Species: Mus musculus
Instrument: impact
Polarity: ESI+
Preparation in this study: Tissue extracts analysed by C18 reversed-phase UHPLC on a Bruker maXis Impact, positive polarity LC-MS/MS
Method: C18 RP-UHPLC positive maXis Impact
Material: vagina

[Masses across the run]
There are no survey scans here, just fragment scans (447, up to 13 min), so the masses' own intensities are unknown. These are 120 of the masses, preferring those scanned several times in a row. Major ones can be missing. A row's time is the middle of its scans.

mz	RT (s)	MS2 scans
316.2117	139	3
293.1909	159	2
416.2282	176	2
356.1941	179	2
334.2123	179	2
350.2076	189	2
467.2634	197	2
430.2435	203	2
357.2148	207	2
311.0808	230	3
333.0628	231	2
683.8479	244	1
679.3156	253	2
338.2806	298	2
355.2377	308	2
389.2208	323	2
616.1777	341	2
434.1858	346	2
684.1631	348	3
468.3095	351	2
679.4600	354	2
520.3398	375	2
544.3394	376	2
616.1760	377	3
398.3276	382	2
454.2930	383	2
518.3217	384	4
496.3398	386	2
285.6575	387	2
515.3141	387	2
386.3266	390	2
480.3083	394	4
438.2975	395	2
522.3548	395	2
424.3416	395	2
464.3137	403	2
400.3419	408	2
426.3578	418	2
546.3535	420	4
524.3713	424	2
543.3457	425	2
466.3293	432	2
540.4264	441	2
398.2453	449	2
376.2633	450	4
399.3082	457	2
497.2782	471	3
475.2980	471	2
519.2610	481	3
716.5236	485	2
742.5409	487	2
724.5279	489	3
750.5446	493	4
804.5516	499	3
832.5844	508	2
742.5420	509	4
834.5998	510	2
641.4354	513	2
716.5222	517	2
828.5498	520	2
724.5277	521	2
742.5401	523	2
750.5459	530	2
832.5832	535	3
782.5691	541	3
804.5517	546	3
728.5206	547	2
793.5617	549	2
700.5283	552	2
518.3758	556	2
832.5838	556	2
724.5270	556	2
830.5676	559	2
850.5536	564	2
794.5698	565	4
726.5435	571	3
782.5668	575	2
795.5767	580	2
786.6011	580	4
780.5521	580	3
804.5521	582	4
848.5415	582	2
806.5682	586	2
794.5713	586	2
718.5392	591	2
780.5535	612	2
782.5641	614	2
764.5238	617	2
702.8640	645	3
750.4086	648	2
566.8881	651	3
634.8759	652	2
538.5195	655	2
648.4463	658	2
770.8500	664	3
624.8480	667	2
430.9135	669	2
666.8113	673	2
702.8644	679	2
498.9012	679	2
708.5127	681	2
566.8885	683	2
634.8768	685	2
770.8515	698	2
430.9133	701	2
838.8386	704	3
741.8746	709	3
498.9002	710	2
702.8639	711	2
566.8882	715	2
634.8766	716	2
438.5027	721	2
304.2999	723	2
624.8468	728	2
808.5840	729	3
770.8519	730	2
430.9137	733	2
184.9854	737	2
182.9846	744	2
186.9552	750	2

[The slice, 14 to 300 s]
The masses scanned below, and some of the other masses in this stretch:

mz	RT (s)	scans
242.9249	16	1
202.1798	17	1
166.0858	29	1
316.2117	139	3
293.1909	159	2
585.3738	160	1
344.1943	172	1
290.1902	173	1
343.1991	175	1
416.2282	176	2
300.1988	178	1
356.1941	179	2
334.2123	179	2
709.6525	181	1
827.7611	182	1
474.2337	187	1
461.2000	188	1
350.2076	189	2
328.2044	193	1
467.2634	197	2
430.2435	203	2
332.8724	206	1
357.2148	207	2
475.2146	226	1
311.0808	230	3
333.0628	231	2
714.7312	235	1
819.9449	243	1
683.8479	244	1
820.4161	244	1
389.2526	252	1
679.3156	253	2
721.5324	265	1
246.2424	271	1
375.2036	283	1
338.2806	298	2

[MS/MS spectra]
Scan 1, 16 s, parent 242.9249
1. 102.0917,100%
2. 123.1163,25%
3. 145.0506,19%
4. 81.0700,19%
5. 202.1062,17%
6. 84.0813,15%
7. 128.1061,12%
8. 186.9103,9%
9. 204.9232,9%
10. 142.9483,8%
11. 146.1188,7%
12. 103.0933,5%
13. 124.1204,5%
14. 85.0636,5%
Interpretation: No confident formula. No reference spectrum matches.

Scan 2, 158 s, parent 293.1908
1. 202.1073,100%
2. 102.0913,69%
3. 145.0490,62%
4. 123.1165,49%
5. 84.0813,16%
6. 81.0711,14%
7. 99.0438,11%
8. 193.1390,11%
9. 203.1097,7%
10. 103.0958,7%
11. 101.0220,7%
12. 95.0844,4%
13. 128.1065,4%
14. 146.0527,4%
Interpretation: By mass alone: 123.1165 C9H15+, 102.0913 C5H12NO+, 84.0813 C5H10N+. Commonly read as 84.0813 (lysine or pipecolate immonium), though other structures fit. No confident formula. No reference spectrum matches.

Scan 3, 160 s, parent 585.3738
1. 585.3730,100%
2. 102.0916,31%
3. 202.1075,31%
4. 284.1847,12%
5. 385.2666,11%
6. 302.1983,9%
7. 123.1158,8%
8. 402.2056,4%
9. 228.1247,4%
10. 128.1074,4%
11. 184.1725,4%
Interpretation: C30H53N2O9+; most likely C30H52N2O9 as [M+H]+. No structure assigned.
Peaks:
  585.3730: C30H53N2O9+ (precursor)
  302.1983: C18H26N2O2+•
  284.1847: C15H26NO4+
  228.1247: C14H16N2O+•
  202.1075: C9H16NO4+
  128.1074: C7H14NO+
  123.1158: C9H15+
  102.0916: C5H12NO+

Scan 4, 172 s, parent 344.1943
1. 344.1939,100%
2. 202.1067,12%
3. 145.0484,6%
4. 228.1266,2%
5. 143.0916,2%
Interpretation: Ion formula probably C17H27N3NaO3+. This ion alone may not settle the call.
Peaks:
  344.1939: C17H27N3NaO3+ (precursor)
  202.1067: C10H15N2NaO+•

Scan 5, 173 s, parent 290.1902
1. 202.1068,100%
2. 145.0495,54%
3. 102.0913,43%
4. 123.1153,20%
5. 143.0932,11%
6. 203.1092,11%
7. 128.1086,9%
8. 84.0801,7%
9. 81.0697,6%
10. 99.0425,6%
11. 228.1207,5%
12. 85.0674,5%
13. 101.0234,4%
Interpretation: By mass alone: 102.0913 C5H12NO+, 84.0801 C5H10N+, 81.0697 C6H9+. No confident formula. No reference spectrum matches.

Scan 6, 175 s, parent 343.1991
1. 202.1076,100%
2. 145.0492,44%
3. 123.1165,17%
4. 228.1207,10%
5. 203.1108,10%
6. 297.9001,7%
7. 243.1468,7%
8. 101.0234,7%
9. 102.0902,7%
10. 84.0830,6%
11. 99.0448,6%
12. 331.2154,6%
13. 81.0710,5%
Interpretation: By mass alone: 123.1165 C9H15+, 101.0234 C4H5O3+. No confident formula. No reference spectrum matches.

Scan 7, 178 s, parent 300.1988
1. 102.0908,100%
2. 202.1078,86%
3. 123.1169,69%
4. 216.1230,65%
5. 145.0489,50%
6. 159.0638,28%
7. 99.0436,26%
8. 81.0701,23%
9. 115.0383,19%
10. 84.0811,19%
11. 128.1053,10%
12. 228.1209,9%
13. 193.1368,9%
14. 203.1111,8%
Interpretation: Probably not a sample metabolite as such: magnesium adduct ion, MgC12H31NO4Na+.

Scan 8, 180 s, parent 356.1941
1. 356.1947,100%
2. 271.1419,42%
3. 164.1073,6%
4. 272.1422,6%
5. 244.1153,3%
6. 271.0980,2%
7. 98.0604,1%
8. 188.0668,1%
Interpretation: C18H27N3NaO3+; most likely C18H27N3O3 as [M+Na]+. No structure assigned. This ion alone may not settle the call.
Peaks:
  356.1947: C18H27N3NaO3+ (precursor)
  271.1419: C14H20N2NaO2+ (C4H7NO lost)
  164.1073: C10H14NO+

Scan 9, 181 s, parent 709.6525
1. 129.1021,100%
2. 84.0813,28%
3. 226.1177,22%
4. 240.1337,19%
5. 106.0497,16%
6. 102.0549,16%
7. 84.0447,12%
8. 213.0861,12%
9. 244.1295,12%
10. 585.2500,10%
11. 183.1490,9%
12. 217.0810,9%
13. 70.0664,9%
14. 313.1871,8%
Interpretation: By mass alone: 129.1021 C6H13N2O+, 106.0497 C3H8NO3+, 102.0549 C4H8NO2+, 84.0813 C5H10N+, 84.0447 C4H6NO+. Commonly read as 84.0813 (lysine or pipecolate immonium), though other structures fit. No confident formula. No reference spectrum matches.

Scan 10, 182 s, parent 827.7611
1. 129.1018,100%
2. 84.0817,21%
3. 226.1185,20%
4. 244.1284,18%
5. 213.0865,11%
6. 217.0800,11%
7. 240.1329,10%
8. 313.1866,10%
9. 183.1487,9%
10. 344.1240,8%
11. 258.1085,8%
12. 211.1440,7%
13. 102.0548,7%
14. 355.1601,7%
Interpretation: By mass alone: 129.1018 C6H13N2O+, 102.0548 C4H8NO2+. No confident formula. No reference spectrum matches.

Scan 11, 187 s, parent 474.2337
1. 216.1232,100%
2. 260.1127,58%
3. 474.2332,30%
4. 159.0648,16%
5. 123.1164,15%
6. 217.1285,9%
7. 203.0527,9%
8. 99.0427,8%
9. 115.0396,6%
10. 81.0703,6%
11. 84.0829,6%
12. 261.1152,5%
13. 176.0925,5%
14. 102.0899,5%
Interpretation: Ion formula probably C22H36NO10+.
Peaks:
  474.2332: C22H36NO10+ (precursor)
  260.1127: C11H18NO6+
  216.1232: C10H18NO4+
  176.0925: C7H14NO4+
  159.0648: C7H11O4+
  123.1164: C9H15+
  115.0396: C5H7O3+
  81.0703: C6H9+

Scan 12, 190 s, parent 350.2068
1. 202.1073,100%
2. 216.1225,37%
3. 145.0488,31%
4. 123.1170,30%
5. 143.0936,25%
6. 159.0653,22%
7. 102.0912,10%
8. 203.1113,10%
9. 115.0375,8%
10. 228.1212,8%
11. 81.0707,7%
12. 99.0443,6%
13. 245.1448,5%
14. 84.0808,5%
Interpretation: C18H28N3O4+; most likely C18H27N3O4 as [M+H]+. No structure assigned. A better scan would help confirm this.
Peaks:
  216.1225: C10H18NO4+
  202.1073: C9H16NO4+
  159.0653: C7H11O4+
  145.0488: C6H9O4+
  123.1170: C9H15+
  102.0912: C5H12NO+
  99.0443: C5H7O2+
  84.0808: C5H10N+
  81.0707: C6H9+
Structure candidates for C18H27N3O4 [M+H]+, most likely first:
  Leu-Ala-Phe, CC(C)CC(N)C(=O)NC(C)C(=O)NC(Cc1ccccc1)C(=O)O, p=0.06
  Phe-Ala-Ile, CCC(C)C(NC(=O)C(C)NC(=O)C(N)Cc1ccccc1)C(=O)O, p=0.06
  Phe-Ile-Ala, CCC(C)C(NC(=O)C(N)Cc1ccccc1)C(=O)NC(C)C(=O)O, p=0.04
  Ala-Phe-Leu, CC(C)CC(NC(=O)C(Cc1ccccc1)NC(=O)C(C)N)C(=O)O, p=0.04
  Phe-Leu-Ala, CC(C)CC(NC(=O)C(N)Cc1ccccc1)C(=O)NC(C)C(=O)O, p=0.04
  none of these, p=0.76

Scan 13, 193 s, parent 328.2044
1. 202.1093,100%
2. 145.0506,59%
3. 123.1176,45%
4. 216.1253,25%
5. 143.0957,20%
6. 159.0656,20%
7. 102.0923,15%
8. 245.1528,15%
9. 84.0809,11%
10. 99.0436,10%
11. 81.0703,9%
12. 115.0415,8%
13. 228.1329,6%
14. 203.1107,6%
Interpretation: By mass alone: 99.0436 C5H7O2+, 84.0809 C5H10N+, 81.0703 C6H9+. No confident formula. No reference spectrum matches.

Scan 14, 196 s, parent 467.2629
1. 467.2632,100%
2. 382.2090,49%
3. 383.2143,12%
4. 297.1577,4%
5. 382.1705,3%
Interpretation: Ion formula probably C24H36N4NaO4+.
Peaks:
  467.2632: C24H36N4NaO4+ (precursor)
  382.2090: C20H29N3NaO3+ (C4H7NO lost)
  297.1577: C16H22N2NaO2+
Structure candidates for C24H36N4O4 [M+Na]+, most likely first:
  CCCNC(=O)N(C)CC1Oc2ncc(C3=CCCC3)cc2C(=O)N(C(C)CO)CC1C, p=0.07
  CC(C)NC(=O)N1CCC(CC(=O)O)C(CCN2CC3CC(C2)c2cccc(=O)n2C3)C1, p=0.04
  none of these, p=0.89

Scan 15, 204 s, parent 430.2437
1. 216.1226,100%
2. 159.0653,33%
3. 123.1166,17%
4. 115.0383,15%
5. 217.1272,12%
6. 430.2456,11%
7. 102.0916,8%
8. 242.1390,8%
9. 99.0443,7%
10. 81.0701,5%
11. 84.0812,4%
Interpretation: [M+H]+ of C21H35NO8, probably COC(=O)CCC(=O)OCCN1C(C)(C)CC(OC(=O)CCC(=O)OC)CC1(C)C. Class: Carboxylic acids and derivatives.
Peaks:
  430.2456: C21H36NO8+ (precursor)
  242.1390: C12H20NO4+
  216.1226: C10H18NO4+
  159.0653: C7H11O4+
  123.1166: C9H15+
  115.0383: C5H7O3+
  102.0916: C5H12NO+
  99.0443: C5H7O2+
  81.0701: C6H9+
Structure candidates for C21H35NO8 [M+H]+, most likely first:
  COC(=O)CCC(=O)OCCN1C(C)(C)CC(OC(=O)CCC(=O)OC)CC1(C)C, p=0.78
  none of these, p=0.22

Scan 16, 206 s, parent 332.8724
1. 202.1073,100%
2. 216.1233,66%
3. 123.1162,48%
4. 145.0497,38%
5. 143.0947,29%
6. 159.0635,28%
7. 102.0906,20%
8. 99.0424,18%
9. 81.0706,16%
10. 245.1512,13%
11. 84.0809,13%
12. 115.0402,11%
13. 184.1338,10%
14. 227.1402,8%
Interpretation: By mass alone: 123.1162 C9H15+, 84.0809 C5H10N+. No confident formula. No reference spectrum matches.

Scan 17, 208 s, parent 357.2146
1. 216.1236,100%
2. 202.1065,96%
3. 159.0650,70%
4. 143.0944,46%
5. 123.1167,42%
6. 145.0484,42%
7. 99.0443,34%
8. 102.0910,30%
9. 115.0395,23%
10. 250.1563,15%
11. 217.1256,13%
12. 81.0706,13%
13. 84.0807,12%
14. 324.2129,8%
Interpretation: Probably not a sample metabolite as such: magnesium adduct ion, MgC17H34N2O2Cl+.

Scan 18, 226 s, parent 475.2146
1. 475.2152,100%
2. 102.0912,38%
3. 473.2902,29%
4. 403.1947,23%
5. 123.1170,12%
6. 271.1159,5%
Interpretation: By mass alone: 123.1170 C9H15+, 102.0912 C5H12NO+. No confident formula. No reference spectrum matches.

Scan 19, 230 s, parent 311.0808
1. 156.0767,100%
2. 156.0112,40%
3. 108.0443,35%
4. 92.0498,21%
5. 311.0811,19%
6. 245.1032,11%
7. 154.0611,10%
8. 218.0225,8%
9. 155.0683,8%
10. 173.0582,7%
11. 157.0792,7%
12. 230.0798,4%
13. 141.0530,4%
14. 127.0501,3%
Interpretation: [M+H]+ of C12H14N4O4S, probably Sulfadimethoxine, COc1cc(NS(=O)(=O)c2ccc(N)cc2)nc(OC)n1. Class: Benzene and substituted derivatives.
Peaks:
  311.0811: C12H15N4O4S+ (precursor)
  245.1032: C12H13N4O2+ (H2O2S lost)
  218.0225: C6H8N3O4S+ (C6H7N lost)
  156.0767: C6H10N3O2+
  156.0112: C6H6NO2S+
  154.0611: C6H8N3O2+
  108.0443: C6H6NO+
  92.0498: C6H6N+
Structure candidates for C12H14N4O4S [M+H]+, most likely first:
  Sulfadimethoxine, COc1cc(NS(=O)(=O)c2ccc(N)cc2)nc(OC)n1, p=0.79
  sulphamoprine, COc1cc(OC)nc(NS(=O)(=O)c2ccc(N)cc2)n1, p=0.09
  Sulfadoxine, COc1ncnc(NS(=O)(=O)c2ccc(N)cc2)c1OC, p=0.05
  none of these, p=0.07

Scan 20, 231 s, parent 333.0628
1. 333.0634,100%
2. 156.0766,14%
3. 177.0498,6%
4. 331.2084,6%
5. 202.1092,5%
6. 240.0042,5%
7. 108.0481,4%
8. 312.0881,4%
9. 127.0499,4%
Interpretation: Appears at about the same time as scan 19, and the two masses fit one molecule, C12H14N4O4S, as [M+H]+ there and [M+Na]+ here. That would make the ion C12H14N4NaO4S+.
Peaks:
  333.0634: C12H14N4NaO4S+ (precursor)
  240.0042: C6H7N3NaO4S+ (C6H7N lost)
  177.0498: C6H8N3NaO2+•
  156.0766: C6H10N3O2+
  127.0499: C5H7N2O2+
  108.0481: C3H10NOS+

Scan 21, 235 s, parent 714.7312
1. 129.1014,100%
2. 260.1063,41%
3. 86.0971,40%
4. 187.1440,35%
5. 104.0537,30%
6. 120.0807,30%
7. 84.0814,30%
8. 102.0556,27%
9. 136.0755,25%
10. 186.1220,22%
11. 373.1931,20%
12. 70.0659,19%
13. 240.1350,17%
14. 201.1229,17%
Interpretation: By mass alone: 136.0755 C8H10NO+, 120.0807 C8H10N+. Commonly read as 136.0755 (tyrosine immonium), 120.0807 (phenylalanine immonium), though other structures fit. No confident formula. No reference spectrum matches.

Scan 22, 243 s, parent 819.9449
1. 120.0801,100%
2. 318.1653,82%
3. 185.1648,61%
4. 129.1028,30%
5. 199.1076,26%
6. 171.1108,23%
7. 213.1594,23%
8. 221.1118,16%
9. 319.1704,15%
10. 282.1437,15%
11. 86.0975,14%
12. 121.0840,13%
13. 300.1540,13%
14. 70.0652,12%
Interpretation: By mass alone: 120.0801 C8H10N+, 70.0652 C4H8N+. Commonly read as 120.0801 (phenylalanine immonium), though other structures fit. No confident formula. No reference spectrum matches.

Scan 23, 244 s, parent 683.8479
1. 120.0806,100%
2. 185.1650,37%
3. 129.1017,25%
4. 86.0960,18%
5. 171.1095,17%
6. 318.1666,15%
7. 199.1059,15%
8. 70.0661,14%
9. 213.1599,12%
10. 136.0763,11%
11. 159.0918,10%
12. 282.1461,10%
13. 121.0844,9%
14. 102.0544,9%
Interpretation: By mass alone: 159.0918 C10H11N2+, 120.0806 C8H10N+, 102.0544 C4H8NO2+, 86.0960 C5H12N+. Commonly read as 120.0806 (phenylalanine immonium), 86.0960 (leucine or isoleucine immonium), though other structures fit. No confident formula. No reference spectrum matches.

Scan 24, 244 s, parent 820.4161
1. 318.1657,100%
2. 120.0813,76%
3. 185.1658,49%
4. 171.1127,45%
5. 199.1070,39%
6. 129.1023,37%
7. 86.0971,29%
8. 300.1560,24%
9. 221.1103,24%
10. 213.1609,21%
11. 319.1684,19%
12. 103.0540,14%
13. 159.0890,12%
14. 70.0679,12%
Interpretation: By mass alone: 171.1127 C8H15N2O2+, 129.1023 C6H13N2O+, 120.0813 C8H10N+, 103.0540 C8H7+. Commonly read as 120.0813 (phenylalanine immonium), though other structures fit. No confident formula. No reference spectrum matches.

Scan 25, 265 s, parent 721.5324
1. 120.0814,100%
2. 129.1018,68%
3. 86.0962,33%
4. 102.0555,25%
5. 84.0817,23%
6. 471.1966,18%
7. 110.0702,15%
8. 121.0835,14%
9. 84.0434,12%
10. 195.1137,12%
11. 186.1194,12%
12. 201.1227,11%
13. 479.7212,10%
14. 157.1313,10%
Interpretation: By mass alone: 129.1018 C6H13N2O+, 86.0962 C5H12N+. Commonly read as 86.0962 (leucine or isoleucine immonium), though other structures fit. No confident formula. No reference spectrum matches.

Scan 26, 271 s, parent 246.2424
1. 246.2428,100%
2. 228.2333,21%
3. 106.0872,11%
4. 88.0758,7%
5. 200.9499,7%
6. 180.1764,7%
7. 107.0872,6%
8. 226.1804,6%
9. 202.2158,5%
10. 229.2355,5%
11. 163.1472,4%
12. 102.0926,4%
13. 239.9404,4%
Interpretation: The ion is C14H32NO2+. A better scan would help confirm this.

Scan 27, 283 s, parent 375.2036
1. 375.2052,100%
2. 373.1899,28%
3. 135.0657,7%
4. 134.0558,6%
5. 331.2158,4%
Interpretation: Ion formula probably C22H28N2NaO2+. This ion alone may not settle the call.

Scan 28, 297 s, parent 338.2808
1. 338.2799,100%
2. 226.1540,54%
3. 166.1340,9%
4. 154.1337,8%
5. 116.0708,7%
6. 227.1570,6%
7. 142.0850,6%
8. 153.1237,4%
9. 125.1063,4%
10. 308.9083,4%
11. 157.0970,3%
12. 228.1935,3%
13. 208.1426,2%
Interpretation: Ion formula probably C19H36N3O2+.
Peaks:
  338.2799: C19H36N3O2+ (precursor)
  226.1540: C11H20N3O2+
  166.1340: C9H16N3+
  157.0970: C7H13N2O2+
  154.1337: C8H16N3+
  125.1063: C7H13N2+
  116.0708: C5H10NO2+

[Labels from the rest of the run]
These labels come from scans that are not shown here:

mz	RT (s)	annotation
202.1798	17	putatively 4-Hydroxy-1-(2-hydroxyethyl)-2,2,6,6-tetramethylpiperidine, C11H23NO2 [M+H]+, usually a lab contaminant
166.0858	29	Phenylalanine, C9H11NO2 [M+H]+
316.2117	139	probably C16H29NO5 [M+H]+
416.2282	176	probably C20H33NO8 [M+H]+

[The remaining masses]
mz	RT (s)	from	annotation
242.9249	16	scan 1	no label
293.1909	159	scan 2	no label
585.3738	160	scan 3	probably C30H52N2O9 [M+H]+
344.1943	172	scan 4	tentatively C17H27N3NaO3+
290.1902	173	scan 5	no label
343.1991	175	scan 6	no label
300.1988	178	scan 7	probably a magnesium adduct ion
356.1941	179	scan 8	probably C18H27N3O3 [M+Na]+
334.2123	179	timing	probably [M+H]+ of the molecule that gives 356.1941 (C18H27N3O3)
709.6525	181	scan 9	no label
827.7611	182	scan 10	no label
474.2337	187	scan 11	tentatively C22H36NO10+
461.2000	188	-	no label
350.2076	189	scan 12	probably C18H27N3O4 [M+H]+
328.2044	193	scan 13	no label
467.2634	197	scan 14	tentatively C24H36N4NaO4+
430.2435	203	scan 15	likely COC(=O)CCC(=O)OCCN1C(C)(C)CC(OC(=O)CCC(=O)OC)CC1(C)C, C21H35NO8 [M+H]+, usually a lab contaminant
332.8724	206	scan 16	no label
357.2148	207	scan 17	probably a magnesium adduct ion
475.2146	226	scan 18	no label
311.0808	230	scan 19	likely Sulfadimethoxine, C12H14N4O4S [M+H]+, often an added standard
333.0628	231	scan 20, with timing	probably [M+Na]+ of the molecule that gives 311.0808 (likely Sulfadimethoxine), often an added standard
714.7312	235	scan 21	no label
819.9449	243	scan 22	no label
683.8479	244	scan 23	no label
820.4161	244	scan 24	no label
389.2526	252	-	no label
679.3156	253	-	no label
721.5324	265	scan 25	no label
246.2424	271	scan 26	probably C14H32NO2+
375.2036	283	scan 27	tentatively C22H28N2NaO2+
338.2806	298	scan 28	tentatively C19H36N3O2+

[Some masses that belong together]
- At 179 s, 2 masses probably come from one molecule, C18H27N3O3: 356.1941 [M+Na]+ and 334.2123 [M+H]+.
- At 230 s, 2 masses probably come from one molecule, likely Sulfadimethoxine (C12H14N4O4S), often an added standard: 311.0808 [M+H]+ and 333.0628 [M+Na]+.